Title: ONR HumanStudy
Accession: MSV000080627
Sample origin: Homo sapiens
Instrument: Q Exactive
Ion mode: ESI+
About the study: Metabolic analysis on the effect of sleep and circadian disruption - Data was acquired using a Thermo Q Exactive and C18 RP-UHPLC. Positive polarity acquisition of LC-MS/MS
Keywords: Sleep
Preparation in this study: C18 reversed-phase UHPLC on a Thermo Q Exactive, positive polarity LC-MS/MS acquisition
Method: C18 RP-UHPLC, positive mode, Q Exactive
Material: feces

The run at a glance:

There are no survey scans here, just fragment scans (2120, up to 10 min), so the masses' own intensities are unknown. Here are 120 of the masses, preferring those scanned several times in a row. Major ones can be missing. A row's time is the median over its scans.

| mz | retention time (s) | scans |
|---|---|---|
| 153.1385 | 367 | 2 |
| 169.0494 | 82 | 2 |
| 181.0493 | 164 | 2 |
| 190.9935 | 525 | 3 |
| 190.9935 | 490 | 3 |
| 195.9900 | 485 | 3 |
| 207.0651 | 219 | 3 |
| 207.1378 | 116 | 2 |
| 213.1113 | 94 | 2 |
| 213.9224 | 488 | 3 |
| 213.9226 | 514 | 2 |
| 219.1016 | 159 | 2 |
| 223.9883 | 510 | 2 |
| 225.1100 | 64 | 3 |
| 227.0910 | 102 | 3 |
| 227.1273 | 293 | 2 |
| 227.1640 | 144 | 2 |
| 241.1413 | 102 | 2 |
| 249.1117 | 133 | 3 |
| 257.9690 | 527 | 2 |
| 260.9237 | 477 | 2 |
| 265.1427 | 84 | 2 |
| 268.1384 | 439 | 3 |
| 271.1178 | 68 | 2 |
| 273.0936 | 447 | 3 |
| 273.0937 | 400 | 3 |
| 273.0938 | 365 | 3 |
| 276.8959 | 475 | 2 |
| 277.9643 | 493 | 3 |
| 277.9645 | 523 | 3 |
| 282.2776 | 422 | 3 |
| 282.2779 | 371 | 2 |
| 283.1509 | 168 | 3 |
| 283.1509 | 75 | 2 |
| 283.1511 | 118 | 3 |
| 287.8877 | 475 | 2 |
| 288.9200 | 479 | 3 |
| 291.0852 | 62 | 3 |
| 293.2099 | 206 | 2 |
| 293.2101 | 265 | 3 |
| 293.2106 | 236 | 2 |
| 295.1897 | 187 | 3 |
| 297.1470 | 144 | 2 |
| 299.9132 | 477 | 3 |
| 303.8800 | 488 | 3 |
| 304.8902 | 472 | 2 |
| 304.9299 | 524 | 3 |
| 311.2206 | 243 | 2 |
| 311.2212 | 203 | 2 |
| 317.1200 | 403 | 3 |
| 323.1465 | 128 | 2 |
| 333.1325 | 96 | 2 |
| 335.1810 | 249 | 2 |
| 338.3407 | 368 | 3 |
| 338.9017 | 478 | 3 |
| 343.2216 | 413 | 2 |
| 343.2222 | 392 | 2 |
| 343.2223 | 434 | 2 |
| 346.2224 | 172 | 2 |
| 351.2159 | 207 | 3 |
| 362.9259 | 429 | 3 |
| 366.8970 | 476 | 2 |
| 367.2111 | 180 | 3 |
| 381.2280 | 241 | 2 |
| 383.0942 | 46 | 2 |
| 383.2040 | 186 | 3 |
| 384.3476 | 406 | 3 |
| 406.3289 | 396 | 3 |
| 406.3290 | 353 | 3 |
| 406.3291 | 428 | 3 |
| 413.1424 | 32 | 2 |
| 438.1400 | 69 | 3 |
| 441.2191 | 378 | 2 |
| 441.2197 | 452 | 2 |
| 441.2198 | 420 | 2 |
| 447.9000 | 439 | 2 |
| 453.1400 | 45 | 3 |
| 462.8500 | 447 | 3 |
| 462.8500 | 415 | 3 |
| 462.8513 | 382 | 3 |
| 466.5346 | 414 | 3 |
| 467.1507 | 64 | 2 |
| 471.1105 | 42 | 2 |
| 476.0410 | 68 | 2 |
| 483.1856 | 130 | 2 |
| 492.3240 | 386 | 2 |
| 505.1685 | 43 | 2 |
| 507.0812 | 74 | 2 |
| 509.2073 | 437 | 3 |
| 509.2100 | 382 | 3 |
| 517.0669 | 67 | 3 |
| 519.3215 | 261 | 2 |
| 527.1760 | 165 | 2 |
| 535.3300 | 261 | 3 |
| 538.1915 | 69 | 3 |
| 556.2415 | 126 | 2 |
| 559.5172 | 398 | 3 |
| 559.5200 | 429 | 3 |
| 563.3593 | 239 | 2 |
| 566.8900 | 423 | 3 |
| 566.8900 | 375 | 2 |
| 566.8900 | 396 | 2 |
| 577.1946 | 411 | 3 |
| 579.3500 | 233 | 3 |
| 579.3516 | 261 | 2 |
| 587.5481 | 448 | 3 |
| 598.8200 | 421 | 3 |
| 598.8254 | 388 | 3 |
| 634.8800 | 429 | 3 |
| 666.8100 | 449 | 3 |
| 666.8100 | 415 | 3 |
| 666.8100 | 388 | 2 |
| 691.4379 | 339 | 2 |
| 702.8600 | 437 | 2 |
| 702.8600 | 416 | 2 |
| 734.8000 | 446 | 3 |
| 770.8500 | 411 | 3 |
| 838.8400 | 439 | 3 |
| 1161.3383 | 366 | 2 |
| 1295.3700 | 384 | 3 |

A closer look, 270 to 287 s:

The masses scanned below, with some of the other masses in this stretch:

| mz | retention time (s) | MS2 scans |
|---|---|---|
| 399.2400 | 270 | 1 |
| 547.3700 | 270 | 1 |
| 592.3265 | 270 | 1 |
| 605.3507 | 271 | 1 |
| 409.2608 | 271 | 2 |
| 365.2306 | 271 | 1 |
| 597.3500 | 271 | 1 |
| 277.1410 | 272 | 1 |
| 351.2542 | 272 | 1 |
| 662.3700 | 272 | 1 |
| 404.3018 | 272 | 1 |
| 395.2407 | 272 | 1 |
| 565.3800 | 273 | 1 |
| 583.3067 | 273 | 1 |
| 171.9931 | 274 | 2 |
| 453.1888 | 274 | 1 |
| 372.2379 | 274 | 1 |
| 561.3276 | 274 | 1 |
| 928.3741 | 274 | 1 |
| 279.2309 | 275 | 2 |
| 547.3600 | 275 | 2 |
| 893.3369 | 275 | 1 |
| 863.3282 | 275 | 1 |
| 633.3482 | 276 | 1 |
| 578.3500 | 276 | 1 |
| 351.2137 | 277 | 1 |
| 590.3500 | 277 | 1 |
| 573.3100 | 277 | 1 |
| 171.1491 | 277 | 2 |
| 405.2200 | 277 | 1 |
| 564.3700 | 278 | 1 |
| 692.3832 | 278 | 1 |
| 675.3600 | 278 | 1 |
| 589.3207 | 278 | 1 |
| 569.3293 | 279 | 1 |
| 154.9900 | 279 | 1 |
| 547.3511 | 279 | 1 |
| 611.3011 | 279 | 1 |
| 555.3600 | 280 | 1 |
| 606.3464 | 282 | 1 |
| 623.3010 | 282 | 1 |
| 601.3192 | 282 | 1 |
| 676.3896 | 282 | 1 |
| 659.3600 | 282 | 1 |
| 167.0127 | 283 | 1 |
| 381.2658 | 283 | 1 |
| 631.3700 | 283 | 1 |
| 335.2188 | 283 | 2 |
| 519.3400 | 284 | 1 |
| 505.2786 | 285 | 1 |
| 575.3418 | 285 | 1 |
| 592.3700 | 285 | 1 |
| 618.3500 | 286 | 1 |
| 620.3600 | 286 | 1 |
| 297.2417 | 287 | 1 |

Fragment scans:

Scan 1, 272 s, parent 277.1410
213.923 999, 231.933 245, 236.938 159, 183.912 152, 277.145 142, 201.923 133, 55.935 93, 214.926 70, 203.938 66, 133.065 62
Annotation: The ion is C14H22NaO4+. This ion alone may not settle the call. Much of the strong signal is not assigned to this ion.

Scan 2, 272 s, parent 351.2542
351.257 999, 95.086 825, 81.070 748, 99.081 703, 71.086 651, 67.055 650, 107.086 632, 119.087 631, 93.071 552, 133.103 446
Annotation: The ion is C21H35O4+.
Peaks: 351.257 C21H35O4+ precursor; 119.087 C9H11+; 107.086 C8H11+; 99.081 C6H11O+; 95.086 C7H11+; 93.071 C7H9+; 81.070 C6H9+; 71.086 C5H11+; 67.055 C5H7+

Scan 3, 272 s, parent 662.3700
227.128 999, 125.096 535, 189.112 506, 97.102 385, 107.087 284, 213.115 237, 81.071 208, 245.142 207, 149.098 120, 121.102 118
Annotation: Ion formula probably C32H56NO13+. A better scan would help confirm this.
Peaks: 227.128 C12H19O4+; 189.112 C9H17O4+; 125.096 C8H13O+; 121.102 C9H13+; 107.087 C8H11+; 97.102 C7H13+; 81.071 C6H9+

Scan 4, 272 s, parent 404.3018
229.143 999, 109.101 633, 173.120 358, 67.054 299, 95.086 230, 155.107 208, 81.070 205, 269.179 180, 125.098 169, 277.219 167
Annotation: The ion is C21H42NO6+.
Peaks: 229.143 C12H21O4+; 155.107 C9H15O2+; 109.101 C8H13+; 95.086 C7H11+; 81.070 C6H9+; 67.054 C5H7+

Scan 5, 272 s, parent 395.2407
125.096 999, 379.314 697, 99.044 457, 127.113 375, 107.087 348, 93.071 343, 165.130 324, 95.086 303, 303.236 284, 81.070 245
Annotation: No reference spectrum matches. Formula: undetermined. By mass alone: 107.087 C8H11+, 95.086 C7H11+, 93.071 C7H9+, 81.070 C6H9+.

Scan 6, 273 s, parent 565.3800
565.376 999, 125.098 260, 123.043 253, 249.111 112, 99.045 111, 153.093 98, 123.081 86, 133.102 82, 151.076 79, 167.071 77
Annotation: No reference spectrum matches. Formula: undetermined. By mass alone: 133.102 C10H13+, 123.081 C8H11O+.

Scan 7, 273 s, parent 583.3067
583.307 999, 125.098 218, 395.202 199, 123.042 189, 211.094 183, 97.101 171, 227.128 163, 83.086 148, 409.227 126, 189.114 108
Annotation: Ion formula probably C28H48NaO11+.
Peaks: 583.307 C28H48NaO11+ precursor; 395.202 C19H32NaO7+; 227.128 C12H19O4+; 211.094 C9H16NaO4+; 123.042 C5H8NaO2+; 97.101 C7H13+; 83.086 C6H11+

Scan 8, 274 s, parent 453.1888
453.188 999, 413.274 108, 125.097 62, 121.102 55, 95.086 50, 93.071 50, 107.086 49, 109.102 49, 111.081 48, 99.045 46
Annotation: The ion is C24H30NaO7+. This ion alone may not settle the call.
Peaks: 453.188 C24H30NaO7+ precursor; 125.097 C8H13O+; 121.102 C9H13+; 111.081 C7H11O+; 109.102 C8H13+; 107.086 C8H11+; 99.045 C5H7O2+; 95.086 C7H11+; 93.071 C7H9+

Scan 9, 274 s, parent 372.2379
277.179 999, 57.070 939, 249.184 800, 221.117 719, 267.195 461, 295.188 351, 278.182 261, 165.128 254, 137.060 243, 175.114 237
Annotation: Ion C19H34NO6+, likely [M+NH4]+ of C19H30O6; structure open. A better scan would help confirm this.
Peaks: 295.188 C17H27O4+ loss of C2H7NO2; 277.179 C17H25O3+; 267.195 C16H27O3+; 249.184 C16H25O2+; 165.128 C11H17O+; 137.060 C8H9O2+; 57.070 C4H9+

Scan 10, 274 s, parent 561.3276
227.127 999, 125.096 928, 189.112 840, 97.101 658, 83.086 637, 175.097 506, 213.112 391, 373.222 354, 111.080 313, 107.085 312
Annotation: Ion formula probably C28H49O11+.
Peaks: 373.222 C19H33O7+; 227.127 C12H19O4+; 213.112 C11H17O4+; 189.112 C9H17O4+; 175.097 C8H15O4+; 125.096 C8H13O+; 111.080 C7H11O+; 107.085 C8H11+; 97.101 C7H13+; 83.086 C6H11+

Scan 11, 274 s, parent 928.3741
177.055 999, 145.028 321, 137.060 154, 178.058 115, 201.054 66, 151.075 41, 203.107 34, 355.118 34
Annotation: Ion C50H58NO16+, likely [M+NH4]+ of C50H54O16; structure open.
Peaks: 201.054 C12H9O3+; 177.055 C10H9O3+; 151.075 C9H11O2+; 145.028 C9H5O2+; 137.060 C8H9O2+

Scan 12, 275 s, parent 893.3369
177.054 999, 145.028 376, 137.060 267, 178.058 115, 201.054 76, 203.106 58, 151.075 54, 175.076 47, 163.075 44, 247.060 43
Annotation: Elutes with scan 11, and the two masses fit one molecule, C50H54O16, as [M+NH4]+ there and [M+H-H2O]+ here. That would make the ion C50H53O15+.
Peaks: 247.060 C13H11O5+; 203.106 C13H15O2+; 201.054 C12H9O3+; 177.054 C10H9O3+; 175.076 C11H11O2+; 163.075 C10H11O2+; 151.075 C9H11O2+; 145.028 C9H5O2+; 137.060 C8H9O2+

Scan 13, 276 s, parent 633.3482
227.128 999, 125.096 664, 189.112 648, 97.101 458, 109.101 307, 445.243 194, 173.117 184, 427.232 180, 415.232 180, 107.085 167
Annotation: Ion formula probably C31H53O13+. This ion alone may not settle the call.
Peaks: 445.243 C22H37O9+; 427.232 C22H35O8+; 415.232 C21H35O8+; 227.128 C12H19O4+; 189.112 C9H17O4+; 173.117 C9H17O3+; 125.096 C8H13O+; 109.101 C8H13+; 107.085 C8H11+; 97.101 C7H13+

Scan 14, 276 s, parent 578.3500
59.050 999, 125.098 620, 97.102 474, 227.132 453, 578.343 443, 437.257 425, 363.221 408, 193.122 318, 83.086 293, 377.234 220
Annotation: The ion is C28H52NO11+. A better scan would help confirm this.
Peaks: 193.122 C12H17O2+; 97.102 C7H13+; 83.086 C6H11+; 59.050 C3H7O+

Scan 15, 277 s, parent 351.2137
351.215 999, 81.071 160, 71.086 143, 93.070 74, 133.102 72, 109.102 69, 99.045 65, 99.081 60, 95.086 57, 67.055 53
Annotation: Ion formula probably C20H31O5+.
Peaks: 351.215 C20H31O5+ precursor; 133.102 C10H13+; 109.102 C8H13+; 99.081 C6H11O+; 99.045 C5H7O2+; 95.086 C7H11+; 93.070 C7H9+; 81.071 C6H9+; 71.086 C5H11+; 67.055 C5H7+

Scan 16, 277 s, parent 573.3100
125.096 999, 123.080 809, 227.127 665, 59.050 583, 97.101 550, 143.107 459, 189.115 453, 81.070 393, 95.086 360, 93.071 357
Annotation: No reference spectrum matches. Formula: undetermined. By mass alone: 97.101 C7H13+, 95.086 C7H11+, 93.071 C7H9+, 81.070 C6H9+, 59.050 C3H7O+.

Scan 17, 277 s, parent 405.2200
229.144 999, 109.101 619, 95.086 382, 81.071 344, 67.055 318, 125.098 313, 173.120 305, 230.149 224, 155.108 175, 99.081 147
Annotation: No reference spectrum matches. Formula: undetermined. By mass alone: 155.108 C9H15O2+, 109.101 C8H13+, 99.081 C6H11O+, 95.086 C7H11+, 81.071 C6H9+, 67.055 C5H7+.

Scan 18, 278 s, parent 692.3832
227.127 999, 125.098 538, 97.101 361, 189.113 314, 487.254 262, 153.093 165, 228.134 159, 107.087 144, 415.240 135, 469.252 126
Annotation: Ion C33H58NO14+, likely [M+NH4]+ of C33H54O14; structure open. A better scan would help confirm this.
Peaks: 487.254 C24H39O10+; 227.127 C12H19O4+; 189.113 C9H17O4+; 107.087 C8H11+; 97.101 C7H13+

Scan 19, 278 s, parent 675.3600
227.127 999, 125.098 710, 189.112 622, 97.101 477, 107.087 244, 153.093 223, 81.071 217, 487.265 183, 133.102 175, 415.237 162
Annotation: Appears at about the same time as scan 18, and the two masses fit one molecule, C33H54O14, as [M+NH4]+ there and [M+H]+ here. That would make the ion C33H55O14+.
Peaks: 227.127 C12H19O4+; 189.112 C9H17O4+; 133.102 C10H13+; 107.087 C8H11+; 97.101 C7H13+; 81.071 C6H9+

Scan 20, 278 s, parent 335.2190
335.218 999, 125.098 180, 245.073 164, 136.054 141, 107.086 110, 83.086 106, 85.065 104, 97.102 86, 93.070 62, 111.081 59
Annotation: Ion formula probably C20H31O4+. A better scan would help confirm this.
Peaks: 335.218 C20H31O4+ precursor; 111.081 C7H11O+; 107.086 C8H11+; 97.102 C7H13+; 93.070 C7H9+; 85.065 C5H9O+; 83.086 C6H11+

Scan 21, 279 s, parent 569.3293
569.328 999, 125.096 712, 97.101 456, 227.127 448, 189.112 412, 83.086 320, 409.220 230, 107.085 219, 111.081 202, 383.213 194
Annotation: Ion formula probably C28H50NaO10+.
Peaks: 569.328 C28H50NaO10+ precursor; 409.220 C20H34NaO7+; 227.127 C12H19O4+; 189.112 C9H17O4+; 125.096 C8H13O+; 111.081 C7H11O+; 107.085 C8H11+; 97.101 C7H13+; 83.086 C6H11+

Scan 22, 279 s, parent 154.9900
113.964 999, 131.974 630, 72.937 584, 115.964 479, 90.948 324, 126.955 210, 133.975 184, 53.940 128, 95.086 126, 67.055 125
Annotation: Likely inorganic or metal-containing ion.

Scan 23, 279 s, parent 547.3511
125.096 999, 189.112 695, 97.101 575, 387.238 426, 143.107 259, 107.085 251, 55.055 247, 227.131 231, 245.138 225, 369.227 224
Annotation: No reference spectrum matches. Candidate ion formulas, none certain: C27H52N2O7P+ 0.14. By mass alone: 107.085 C8H11+, 97.101 C7H13+, 55.055 C4H7+.

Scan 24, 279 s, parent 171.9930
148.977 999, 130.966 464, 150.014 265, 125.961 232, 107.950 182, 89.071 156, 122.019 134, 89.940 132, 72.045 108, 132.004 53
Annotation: Likely inorganic or metal-containing ion.

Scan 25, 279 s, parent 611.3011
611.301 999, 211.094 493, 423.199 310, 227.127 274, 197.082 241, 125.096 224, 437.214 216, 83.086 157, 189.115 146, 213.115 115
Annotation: Ion formula probably C29H48NaO12+.
Peaks: 611.301 C29H48NaO12+ precursor; 227.127 C12H19O4+; 211.094 C9H16NaO4+; 197.082 C10H13O4+; 125.096 C8H13O+; 83.086 C6H11+

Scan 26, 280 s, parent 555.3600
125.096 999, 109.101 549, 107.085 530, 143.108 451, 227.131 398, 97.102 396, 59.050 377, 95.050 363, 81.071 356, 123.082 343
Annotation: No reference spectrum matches. Formula: undetermined. By mass alone: 109.101 C8H13+, 107.085 C8H11+, 97.102 C7H13+, 95.050 C6H7O+, 81.071 C6H9+, 59.050 C3H7O+.

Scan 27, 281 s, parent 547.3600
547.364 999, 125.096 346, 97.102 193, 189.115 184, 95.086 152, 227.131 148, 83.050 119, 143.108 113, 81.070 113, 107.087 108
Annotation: Ion formula probably C30H52NaO7+. This spectrum alone may not be enough to confirm it.
Peaks: 547.364 C30H52NaO7+ precursor; 125.096 C8H13O+; 107.087 C8H11+; 97.102 C7H13+; 95.086 C7H11+; 83.050 C5H7O+; 81.070 C6H9+

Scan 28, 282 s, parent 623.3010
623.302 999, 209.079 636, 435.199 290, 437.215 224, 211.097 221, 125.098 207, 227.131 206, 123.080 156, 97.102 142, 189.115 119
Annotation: Ion formula probably C30H48NaO12+.
Peaks: 623.302 C30H48NaO12+ precursor; 211.097 C11H15O4+; 209.079 C9H14NaO4+; 123.080 C8H11O+; 97.102 C7H13+

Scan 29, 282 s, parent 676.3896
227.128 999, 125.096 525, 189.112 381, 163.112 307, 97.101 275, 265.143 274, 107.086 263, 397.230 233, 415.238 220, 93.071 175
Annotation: Ion formula probably C33H58NO13+. A better scan would help confirm this.
Peaks: 265.143 C15H21O4+; 227.128 C12H19O4+; 189.112 C9H17O4+; 163.112 C11H15O+; 125.096 C8H13O+; 107.086 C8H11+; 97.101 C7H13+; 93.071 C7H9+

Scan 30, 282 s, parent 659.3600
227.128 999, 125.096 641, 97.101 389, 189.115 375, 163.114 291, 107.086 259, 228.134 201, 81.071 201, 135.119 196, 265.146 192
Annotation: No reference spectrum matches. Formula: undetermined. By mass alone: 107.086 C8H11+, 97.101 C7H13+, 81.071 C6H9+.

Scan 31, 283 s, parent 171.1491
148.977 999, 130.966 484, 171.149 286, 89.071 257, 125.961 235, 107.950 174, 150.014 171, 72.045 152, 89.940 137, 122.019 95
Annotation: Ion formula probably C9H19N2O+. Much of the strong signal is not assigned to this ion.

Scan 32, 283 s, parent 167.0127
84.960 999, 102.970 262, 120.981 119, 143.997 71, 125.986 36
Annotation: Likely inorganic or metal-containing ion.

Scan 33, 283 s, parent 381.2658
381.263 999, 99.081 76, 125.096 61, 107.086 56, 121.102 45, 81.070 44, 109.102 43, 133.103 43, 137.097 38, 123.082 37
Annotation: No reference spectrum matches. Formula: undetermined. By mass alone: 123.082 C8H11O+, 121.102 C9H13+, 109.102 C8H13+, 107.086 C8H11+, 99.081 C6H11O+, 81.070 C6H9+.

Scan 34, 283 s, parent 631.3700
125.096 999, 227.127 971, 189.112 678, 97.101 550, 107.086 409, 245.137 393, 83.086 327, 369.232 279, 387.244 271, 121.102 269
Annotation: Ion formula probably C32H55O12+. This ion alone may not settle the call.
Peaks: 245.137 C12H21O5+; 227.127 C12H19O4+; 189.112 C9H17O4+; 125.096 C8H13O+; 121.102 C9H13+; 107.086 C8H11+; 97.101 C7H13+; 83.086 C6H11+

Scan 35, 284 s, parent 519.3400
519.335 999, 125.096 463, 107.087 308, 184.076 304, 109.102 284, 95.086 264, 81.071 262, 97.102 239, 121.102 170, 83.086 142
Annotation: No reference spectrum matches. Candidate ion formulas, none certain: C29H47N2O6+ 0.08. By mass alone: 121.102 C9H13+, 109.102 C8H13+, 107.087 C8H11+, 97.102 C7H13+, 95.086 C7H11+, 83.086 C6H11+, 81.071 C6H9+.

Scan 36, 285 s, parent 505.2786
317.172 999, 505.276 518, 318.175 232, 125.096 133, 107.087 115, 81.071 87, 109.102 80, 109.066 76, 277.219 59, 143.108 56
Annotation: Ion C26H42NaO8+, likely [M+Na]+ of C26H42O8; structure open.
Peaks: 505.276 C26H42NaO8+ precursor; 317.172 C17H26NaO4+; 143.108 C8H15O2+; 125.096 C8H13O+; 109.102 C8H13+; 109.066 C7H9O+; 107.087 C8H11+; 81.071 C6H9+

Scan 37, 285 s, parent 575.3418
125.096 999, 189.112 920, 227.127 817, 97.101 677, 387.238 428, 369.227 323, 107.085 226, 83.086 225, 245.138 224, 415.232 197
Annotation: Ion formula probably C29H51O11+.
Peaks: 415.232 C21H35O8+; 387.238 C20H35O7+; 369.227 C20H33O6+; 245.138 C12H21O5+; 227.127 C12H19O4+; 189.112 C9H17O4+; 125.096 C8H13O+; 107.085 C8H11+; 97.101 C7H13+; 83.086 C6H11+

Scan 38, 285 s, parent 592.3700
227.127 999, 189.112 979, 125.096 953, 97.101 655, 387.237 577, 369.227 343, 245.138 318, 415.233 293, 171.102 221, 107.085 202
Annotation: Ion C29H54NO11+, likely [M+NH4]+ of C29H50O11; structure open.
Peaks: 415.233 C21H35O8+; 387.237 C20H35O7+; 369.227 C20H33O6+; 245.138 C12H21O5+; 227.127 C12H19O4+; 189.112 C9H17O4+; 171.102 C9H15O3+; 125.096 C8H13O+; 107.085 C8H11+; 97.101 C7H13+

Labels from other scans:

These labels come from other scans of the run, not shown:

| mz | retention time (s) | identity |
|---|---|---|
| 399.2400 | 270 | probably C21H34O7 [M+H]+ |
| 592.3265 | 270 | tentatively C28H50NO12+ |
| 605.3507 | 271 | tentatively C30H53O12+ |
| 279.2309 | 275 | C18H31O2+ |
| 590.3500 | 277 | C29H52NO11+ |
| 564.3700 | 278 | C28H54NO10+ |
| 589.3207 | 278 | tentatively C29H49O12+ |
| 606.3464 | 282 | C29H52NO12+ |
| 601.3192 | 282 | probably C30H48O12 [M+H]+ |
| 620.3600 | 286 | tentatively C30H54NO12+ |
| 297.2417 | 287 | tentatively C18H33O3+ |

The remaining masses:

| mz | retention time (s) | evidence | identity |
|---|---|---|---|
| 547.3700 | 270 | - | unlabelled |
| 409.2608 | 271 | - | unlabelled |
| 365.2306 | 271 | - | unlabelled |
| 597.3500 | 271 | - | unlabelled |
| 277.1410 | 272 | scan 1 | probably C14H22NaO4+ (the spectrum may be mixed) |
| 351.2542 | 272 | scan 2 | C21H35O4+ |
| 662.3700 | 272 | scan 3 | tentatively C32H56NO13+ |
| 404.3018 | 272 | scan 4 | C21H42NO6+ |
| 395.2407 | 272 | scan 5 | unlabelled |
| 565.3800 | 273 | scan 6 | unlabelled |
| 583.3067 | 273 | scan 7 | tentatively C28H48NaO11+ |
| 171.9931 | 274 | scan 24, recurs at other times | probably an inorganic or metal-containing ion (perhaps background, or a peak's tail) |
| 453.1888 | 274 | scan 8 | probably C24H30NaO7+ |
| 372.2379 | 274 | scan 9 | probably C19H30O6 [M+NH4]+ |
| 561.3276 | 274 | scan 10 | tentatively C28H49O11+ |
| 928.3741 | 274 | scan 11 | probably C50H54O16 [M+NH4]+ |
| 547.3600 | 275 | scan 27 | tentatively C30H52NaO7+ |
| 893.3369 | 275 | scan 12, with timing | probably [M+H-H2O]+ of the molecule that gives 928.3741 (C50H54O16) |
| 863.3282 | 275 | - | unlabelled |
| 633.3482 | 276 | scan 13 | tentatively C31H53O13+ |
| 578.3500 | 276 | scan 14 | probably C28H52NO11+ |
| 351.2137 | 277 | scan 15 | tentatively C20H31O5+ |
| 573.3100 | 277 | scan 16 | unlabelled |
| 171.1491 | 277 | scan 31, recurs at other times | tentatively C9H19N2O+ (the spectrum may be mixed) (perhaps background, or a peak's tail) |
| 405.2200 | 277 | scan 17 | unlabelled |
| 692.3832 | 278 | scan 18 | probably C33H54O14 [M+NH4]+ |
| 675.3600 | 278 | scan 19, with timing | probably [M+H]+ of the molecule that gives 692.3832 (C33H54O14) |
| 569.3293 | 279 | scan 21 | tentatively C28H50NaO10+ |
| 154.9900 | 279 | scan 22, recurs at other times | probably an inorganic or metal-containing ion (perhaps background, or a peak's tail) |
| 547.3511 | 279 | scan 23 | unlabelled |
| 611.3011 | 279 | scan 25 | tentatively C29H48NaO12+ |
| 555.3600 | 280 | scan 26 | unlabelled |
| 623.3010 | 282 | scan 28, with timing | probably [M+Na]+ of the molecule that gives 601.3192 (C30H48O12) |
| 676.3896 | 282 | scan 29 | tentatively C33H58NO13+ |
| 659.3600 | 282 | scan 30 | unlabelled |
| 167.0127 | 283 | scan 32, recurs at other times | probably an inorganic or metal-containing ion (perhaps background, or a peak's tail) |
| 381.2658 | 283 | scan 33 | unlabelled |
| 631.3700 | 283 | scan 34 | tentatively C32H55O12+ |
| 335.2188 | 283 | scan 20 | tentatively C20H31O4+ |
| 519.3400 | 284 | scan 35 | unlabelled |
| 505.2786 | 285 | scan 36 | probably C26H42O8 [M+Na]+ |
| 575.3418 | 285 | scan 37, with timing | probably [M+H]+ of the molecule that gives 592.3700 (C29H50O11) |
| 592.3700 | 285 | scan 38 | probably C29H50O11 [M+NH4]+ |
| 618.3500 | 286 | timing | probably [M+NH4]+ of the molecule that gives 601.3192 (C30H48O12) |

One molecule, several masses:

- At 274 s, 2 masses probably come from one molecule, C50H54O16: 928.3741 [M+NH4]+ and 893.3369 [M+H-H2O]+.
- At 278 s, 2 masses probably come from one molecule, C33H54O14: 692.3832 [M+NH4]+ and 675.3600 [M+H]+.
- At 282 s, 3 masses probably come from one molecule, C30H48O12: 601.3192 [M+H]+, 623.3010 [M+Na]+ and 618.3500 [M+NH4]+.
- At 285 s, 2 masses probably come from one molecule, C29H50O11: 592.3700 [M+NH4]+ and 575.3418 [M+H]+.